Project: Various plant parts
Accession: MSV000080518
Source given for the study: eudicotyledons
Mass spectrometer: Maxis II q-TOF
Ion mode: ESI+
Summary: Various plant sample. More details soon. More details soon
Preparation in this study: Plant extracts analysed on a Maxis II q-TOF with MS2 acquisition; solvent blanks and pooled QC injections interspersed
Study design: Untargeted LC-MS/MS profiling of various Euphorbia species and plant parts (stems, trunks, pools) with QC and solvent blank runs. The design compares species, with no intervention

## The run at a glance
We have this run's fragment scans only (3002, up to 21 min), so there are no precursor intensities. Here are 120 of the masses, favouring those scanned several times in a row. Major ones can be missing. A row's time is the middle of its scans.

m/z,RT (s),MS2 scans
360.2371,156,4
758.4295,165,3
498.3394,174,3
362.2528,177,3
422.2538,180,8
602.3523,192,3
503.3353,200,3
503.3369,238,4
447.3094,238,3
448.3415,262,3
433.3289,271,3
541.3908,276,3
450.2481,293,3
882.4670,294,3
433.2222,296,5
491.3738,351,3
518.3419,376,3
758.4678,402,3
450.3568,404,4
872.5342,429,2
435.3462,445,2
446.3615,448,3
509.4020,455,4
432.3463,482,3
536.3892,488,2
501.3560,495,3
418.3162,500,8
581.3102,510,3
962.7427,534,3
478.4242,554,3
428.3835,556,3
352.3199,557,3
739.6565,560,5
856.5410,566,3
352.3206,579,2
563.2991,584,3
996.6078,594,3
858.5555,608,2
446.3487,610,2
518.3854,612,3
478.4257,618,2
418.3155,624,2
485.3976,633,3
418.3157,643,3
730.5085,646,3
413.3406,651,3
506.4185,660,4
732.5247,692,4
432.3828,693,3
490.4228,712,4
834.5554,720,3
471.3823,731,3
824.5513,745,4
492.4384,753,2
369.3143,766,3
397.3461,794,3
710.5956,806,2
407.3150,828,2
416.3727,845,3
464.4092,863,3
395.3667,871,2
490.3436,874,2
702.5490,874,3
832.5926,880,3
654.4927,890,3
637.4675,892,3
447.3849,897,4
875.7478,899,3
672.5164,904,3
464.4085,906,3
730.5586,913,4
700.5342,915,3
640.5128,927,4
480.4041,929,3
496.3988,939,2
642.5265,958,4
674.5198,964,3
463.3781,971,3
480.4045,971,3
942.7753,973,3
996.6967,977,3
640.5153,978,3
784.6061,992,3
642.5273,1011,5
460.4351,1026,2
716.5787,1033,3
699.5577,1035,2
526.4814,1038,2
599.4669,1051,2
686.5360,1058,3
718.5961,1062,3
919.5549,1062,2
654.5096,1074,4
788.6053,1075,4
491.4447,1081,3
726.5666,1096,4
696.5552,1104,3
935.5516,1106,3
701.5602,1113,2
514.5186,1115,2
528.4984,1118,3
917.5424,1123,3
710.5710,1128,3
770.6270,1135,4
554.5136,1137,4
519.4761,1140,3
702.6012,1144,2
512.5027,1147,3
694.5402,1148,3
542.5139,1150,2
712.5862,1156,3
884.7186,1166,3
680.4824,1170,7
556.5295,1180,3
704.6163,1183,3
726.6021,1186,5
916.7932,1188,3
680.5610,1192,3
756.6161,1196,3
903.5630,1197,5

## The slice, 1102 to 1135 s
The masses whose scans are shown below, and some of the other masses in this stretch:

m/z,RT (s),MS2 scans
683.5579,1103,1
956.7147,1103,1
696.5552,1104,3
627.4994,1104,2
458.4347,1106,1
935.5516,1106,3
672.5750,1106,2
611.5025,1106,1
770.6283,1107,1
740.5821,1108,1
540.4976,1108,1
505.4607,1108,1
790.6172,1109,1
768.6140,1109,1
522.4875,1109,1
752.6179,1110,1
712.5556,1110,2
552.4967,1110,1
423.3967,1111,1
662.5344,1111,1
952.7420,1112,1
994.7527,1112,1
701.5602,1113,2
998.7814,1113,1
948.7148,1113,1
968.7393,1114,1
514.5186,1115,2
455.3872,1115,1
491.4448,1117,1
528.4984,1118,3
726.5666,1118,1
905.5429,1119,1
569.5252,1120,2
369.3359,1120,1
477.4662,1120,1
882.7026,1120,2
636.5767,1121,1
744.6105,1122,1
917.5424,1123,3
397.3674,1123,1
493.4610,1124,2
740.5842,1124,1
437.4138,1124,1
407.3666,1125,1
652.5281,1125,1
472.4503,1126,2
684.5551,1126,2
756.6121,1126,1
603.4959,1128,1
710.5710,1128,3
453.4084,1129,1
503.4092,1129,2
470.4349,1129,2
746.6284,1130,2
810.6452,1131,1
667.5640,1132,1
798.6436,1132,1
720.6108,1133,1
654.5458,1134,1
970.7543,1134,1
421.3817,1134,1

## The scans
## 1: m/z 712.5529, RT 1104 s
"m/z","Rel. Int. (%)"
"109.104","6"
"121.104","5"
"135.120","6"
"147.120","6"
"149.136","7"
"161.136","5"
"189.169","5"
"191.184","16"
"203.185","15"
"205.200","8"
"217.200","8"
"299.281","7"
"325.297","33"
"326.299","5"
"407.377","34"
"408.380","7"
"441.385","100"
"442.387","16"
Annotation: Best ion formula, uncertain: C44H74NO6+. A better scan would help confirm this.

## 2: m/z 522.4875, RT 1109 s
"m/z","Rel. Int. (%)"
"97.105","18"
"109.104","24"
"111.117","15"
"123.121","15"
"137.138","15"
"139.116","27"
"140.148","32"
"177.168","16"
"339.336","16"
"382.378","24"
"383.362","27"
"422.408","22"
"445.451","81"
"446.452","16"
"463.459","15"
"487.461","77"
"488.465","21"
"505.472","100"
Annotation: Best ion formula, uncertain: C33H64NO3+. Another ion of the same compound would help confirm this. Some main peaks are unassigned, so the spectrum may be mixed.

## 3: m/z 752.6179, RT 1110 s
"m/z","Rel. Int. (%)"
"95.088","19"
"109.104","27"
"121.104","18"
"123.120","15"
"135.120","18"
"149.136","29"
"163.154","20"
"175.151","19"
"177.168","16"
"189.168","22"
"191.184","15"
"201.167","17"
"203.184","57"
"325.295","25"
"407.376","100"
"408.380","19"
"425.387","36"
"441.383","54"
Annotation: Best ion formula, uncertain: C48H82NO5+. A better scan would help confirm this. Some main peaks are unassigned, so the spectrum may be mixed.

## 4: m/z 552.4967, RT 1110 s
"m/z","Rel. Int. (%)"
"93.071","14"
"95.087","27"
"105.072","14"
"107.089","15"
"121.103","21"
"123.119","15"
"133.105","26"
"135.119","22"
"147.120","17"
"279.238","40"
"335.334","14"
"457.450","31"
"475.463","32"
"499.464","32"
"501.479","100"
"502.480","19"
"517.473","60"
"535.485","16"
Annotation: Best ion formula, uncertain: C34H66NO4+. Some main peaks are unassigned, so the spectrum may be mixed.

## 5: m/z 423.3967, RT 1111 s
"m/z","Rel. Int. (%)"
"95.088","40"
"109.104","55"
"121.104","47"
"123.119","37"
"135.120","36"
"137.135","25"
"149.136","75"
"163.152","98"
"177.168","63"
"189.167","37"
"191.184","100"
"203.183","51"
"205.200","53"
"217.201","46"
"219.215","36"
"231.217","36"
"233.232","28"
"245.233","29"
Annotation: Best ion formula, uncertain: C31H51+. A better scan would help confirm this. Some main peaks are unassigned, so the spectrum may be mixed.

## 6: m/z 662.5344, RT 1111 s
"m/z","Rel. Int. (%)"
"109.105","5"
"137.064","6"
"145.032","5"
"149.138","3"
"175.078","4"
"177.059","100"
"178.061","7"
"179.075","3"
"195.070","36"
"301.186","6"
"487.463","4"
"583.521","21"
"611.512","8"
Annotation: Best ion formula, uncertain: C40H72NO6+. Another ion of the same compound would help confirm this.

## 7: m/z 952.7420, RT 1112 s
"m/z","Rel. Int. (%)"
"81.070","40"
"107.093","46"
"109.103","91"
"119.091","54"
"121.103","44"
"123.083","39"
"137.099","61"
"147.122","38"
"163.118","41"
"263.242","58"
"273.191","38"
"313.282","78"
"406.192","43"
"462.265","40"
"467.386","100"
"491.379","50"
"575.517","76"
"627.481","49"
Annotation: By mass alone: 81.070 C6H9+.

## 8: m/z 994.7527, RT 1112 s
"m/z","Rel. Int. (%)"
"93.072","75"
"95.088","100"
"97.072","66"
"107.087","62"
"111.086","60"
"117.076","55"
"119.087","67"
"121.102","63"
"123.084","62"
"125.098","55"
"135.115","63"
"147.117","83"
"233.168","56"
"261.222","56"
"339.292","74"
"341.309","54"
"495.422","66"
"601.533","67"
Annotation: Best ion formula, uncertain: C57H104NO12+. A better scan would help confirm this.
Fragment ions: m/z 601.533 C36H73O6+; m/z 495.422 C34H55O2+; m/z 261.222 C18H29O+; m/z 107.087 C8H11+

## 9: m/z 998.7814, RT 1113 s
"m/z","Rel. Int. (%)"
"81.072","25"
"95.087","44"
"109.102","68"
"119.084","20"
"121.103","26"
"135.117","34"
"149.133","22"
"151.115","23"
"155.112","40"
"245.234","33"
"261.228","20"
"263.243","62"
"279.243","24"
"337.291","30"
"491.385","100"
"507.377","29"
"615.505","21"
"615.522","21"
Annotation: By mass alone: 109.102 C8H13+, 95.087 C7H11+.

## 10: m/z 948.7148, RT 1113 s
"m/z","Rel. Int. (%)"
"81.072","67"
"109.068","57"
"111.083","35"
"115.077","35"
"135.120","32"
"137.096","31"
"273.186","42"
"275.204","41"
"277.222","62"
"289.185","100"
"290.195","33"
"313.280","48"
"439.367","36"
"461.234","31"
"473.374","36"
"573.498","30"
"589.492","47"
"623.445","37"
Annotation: By mass alone: 115.077 C6H11O2+.

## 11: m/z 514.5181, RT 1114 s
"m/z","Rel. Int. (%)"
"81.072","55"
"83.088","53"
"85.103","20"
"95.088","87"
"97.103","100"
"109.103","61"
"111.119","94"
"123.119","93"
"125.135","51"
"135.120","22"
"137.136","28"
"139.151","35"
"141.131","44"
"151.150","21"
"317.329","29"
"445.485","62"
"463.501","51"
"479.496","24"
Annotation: Best ion formula, uncertain: C32H68NO3+. Some main peaks are unassigned, so the spectrum may be mixed.

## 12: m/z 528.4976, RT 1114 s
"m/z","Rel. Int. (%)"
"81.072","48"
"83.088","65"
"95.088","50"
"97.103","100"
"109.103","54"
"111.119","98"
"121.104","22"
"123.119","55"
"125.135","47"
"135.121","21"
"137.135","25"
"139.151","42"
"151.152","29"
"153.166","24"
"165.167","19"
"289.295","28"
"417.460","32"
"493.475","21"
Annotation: Best ion formula, uncertain: C32H66NO4+. Some main peaks are unassigned, so the spectrum may be mixed.

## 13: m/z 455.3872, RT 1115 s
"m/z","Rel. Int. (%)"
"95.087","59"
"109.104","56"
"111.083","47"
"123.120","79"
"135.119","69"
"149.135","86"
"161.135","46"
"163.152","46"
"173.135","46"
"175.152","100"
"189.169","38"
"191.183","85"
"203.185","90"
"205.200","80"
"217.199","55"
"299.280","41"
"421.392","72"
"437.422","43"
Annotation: Best ion formula, uncertain: C31H51O2+. Some main peaks are unassigned, so the spectrum may be mixed.

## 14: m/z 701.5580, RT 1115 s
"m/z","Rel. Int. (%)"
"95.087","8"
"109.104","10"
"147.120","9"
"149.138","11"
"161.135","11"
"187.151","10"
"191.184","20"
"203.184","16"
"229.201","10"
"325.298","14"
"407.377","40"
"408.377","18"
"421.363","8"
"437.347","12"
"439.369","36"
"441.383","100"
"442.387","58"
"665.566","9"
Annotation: Unknown.

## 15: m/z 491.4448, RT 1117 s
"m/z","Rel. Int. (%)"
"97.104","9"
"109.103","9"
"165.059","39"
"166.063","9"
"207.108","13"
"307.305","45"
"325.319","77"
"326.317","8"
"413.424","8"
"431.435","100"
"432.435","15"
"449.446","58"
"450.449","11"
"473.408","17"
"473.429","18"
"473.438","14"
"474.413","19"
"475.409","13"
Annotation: Losses from the precursor: H2O to 473.438.

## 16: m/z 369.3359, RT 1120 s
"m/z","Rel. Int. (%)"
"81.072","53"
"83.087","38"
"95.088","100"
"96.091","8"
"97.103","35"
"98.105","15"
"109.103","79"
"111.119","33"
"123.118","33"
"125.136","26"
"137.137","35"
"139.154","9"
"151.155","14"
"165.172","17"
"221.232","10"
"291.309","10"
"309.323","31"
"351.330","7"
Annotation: By mass alone: 97.103 C7H13+.

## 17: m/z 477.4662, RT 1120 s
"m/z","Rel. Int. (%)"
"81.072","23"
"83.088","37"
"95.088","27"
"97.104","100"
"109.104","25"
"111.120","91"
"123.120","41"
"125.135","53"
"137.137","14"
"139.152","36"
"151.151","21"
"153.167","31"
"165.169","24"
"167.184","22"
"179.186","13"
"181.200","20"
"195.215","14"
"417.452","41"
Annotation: Unknown.

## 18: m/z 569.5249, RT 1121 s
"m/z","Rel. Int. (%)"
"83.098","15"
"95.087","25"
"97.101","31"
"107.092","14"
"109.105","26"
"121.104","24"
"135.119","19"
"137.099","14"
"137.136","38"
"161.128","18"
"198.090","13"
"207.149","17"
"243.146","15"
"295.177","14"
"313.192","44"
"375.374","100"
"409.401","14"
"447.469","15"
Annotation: By mass alone: 97.101 C7H13+, 95.087 C7H11+.

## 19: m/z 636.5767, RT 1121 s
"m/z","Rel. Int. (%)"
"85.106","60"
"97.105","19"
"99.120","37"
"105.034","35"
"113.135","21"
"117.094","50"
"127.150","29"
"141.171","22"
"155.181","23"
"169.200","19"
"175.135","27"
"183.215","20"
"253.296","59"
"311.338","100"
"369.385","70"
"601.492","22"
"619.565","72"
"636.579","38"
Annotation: Best ion formula, uncertain: C36H78NO7+. A better scan would help confirm this. Some main peaks are unassigned, so the spectrum may be mixed.

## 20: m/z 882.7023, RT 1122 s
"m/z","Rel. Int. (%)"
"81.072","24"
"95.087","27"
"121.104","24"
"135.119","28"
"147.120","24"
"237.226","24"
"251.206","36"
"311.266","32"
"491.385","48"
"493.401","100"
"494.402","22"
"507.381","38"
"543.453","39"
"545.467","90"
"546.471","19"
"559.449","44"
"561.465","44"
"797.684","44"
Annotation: By mass alone: 95.087 C7H11+.

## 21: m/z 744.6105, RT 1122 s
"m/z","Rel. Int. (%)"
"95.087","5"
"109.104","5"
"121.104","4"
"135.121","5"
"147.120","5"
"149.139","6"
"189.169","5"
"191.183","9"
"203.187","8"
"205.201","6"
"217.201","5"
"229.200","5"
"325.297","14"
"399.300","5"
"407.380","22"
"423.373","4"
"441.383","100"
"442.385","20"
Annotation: Best ion formula, uncertain: C46H82NO6+. A better scan would help confirm this.
Fragment ions: m/z 399.300 C30H39+; m/z 95.087 C7H11+

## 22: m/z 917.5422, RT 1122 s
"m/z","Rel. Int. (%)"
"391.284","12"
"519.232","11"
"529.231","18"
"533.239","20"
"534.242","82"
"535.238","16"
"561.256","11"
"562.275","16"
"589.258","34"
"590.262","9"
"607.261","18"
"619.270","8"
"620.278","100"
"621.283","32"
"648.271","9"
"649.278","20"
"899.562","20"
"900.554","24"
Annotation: Not annotated.

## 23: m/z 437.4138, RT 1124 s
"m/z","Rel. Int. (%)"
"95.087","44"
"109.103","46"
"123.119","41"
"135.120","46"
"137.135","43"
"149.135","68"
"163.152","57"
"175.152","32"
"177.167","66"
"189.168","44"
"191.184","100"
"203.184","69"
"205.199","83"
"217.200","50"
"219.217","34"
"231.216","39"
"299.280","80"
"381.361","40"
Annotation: By mass alone: 95.087 C7H11+.

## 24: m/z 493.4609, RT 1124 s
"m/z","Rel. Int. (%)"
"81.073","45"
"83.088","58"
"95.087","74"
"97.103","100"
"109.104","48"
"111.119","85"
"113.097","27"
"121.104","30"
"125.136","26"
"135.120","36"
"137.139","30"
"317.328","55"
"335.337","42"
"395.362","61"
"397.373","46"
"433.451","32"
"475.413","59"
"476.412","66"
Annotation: By mass alone: 95.087 C7H11+.

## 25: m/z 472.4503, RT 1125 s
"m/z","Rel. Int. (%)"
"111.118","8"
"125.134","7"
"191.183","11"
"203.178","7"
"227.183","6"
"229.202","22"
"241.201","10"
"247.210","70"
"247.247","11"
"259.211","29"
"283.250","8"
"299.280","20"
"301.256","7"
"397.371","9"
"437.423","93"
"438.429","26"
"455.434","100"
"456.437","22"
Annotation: The ion is C32H58NO+. A better scan would help confirm this. Some main peaks are unassigned, so the spectrum may be mixed.

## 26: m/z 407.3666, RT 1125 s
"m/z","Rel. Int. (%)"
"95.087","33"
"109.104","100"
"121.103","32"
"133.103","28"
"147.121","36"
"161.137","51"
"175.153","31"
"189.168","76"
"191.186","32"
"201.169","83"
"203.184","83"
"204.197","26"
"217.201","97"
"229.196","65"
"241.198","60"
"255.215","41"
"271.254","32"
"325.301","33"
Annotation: By mass alone: 95.087 C7H11+.

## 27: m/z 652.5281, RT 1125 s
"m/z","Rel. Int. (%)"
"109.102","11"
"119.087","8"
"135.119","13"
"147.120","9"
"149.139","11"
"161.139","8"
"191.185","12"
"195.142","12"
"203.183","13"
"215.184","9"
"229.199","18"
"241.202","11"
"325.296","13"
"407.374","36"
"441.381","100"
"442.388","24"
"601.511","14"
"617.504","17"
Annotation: Best ion formula, uncertain: C42H70NO4+. A better scan would help confirm this.
Fragment ions: m/z 442.388 C26H52NO4+; m/z 119.087 C9H11+; m/z 109.102 C8H13+

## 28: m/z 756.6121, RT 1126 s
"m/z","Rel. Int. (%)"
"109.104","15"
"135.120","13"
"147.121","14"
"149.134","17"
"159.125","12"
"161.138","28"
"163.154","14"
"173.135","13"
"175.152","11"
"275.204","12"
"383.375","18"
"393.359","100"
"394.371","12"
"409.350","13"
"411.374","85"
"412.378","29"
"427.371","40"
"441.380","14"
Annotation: Best ion formula, uncertain: C47H82NO6+. A better scan would help confirm this.
Fragment ions: m/z 409.350 C29H45O+; m/z 394.371 C25H48NO2+

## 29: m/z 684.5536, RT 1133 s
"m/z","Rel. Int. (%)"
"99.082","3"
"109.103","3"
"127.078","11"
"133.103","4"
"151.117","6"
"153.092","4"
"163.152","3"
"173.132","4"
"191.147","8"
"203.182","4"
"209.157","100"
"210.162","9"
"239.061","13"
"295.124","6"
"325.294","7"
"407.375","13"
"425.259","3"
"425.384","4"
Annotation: Best ion formula, uncertain: C43H74NO5+. Another ion of the same compound would help confirm this. Some main peaks are unassigned, so the spectrum may be mixed.

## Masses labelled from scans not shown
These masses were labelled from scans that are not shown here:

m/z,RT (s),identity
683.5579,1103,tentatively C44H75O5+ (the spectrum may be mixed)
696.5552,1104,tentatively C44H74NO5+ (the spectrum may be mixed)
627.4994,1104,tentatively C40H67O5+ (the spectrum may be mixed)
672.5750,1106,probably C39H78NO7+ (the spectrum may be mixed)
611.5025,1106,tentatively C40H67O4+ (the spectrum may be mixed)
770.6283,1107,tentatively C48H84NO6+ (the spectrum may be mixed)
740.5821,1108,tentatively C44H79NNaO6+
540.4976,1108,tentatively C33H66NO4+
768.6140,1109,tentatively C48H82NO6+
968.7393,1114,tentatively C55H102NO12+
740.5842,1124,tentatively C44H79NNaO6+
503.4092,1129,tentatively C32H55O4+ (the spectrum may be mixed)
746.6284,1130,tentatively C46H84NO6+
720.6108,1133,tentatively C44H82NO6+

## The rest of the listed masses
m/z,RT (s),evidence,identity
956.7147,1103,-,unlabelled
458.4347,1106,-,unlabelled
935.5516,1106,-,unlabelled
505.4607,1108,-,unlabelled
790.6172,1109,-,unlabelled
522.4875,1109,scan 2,tentatively C33H64NO3+ (the spectrum may be mixed)
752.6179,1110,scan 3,tentatively C48H82NO5+ (the spectrum may be mixed)
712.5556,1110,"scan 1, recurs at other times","tentatively C44H74NO6+ (perhaps background, or a peak's tail)"
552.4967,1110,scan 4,tentatively C34H66NO4+ (the spectrum may be mixed)
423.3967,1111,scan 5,tentatively C31H51+ (the spectrum may be mixed)
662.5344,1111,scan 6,tentatively C40H72NO6+
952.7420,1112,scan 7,unlabelled
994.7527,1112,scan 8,tentatively C57H104NO12+
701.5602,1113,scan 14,unlabelled
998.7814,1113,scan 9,unlabelled
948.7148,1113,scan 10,unlabelled
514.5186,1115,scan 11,tentatively C32H68NO3+ (the spectrum may be mixed)
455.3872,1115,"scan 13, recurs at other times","tentatively C31H51O2+ (the spectrum may be mixed) (perhaps background, or a peak's tail)"
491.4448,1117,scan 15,unlabelled
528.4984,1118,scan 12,tentatively C32H66NO4+ (the spectrum may be mixed)
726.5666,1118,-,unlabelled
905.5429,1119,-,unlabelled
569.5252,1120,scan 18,unlabelled
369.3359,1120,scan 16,unlabelled
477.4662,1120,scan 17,unlabelled
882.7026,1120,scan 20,unlabelled
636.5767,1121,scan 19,tentatively C36H78NO7+ (the spectrum may be mixed)
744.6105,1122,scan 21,tentatively C46H82NO6+
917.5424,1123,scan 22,unlabelled
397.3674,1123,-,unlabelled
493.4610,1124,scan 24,unlabelled
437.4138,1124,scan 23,unlabelled
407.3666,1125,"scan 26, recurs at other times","unlabelled (perhaps background, or a peak's tail)"
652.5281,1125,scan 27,tentatively C42H70NO4+
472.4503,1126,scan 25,probably C32H58NO+ (the spectrum may be mixed)
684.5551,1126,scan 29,tentatively C43H74NO5+ (the spectrum may be mixed)
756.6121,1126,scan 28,tentatively C47H82NO6+
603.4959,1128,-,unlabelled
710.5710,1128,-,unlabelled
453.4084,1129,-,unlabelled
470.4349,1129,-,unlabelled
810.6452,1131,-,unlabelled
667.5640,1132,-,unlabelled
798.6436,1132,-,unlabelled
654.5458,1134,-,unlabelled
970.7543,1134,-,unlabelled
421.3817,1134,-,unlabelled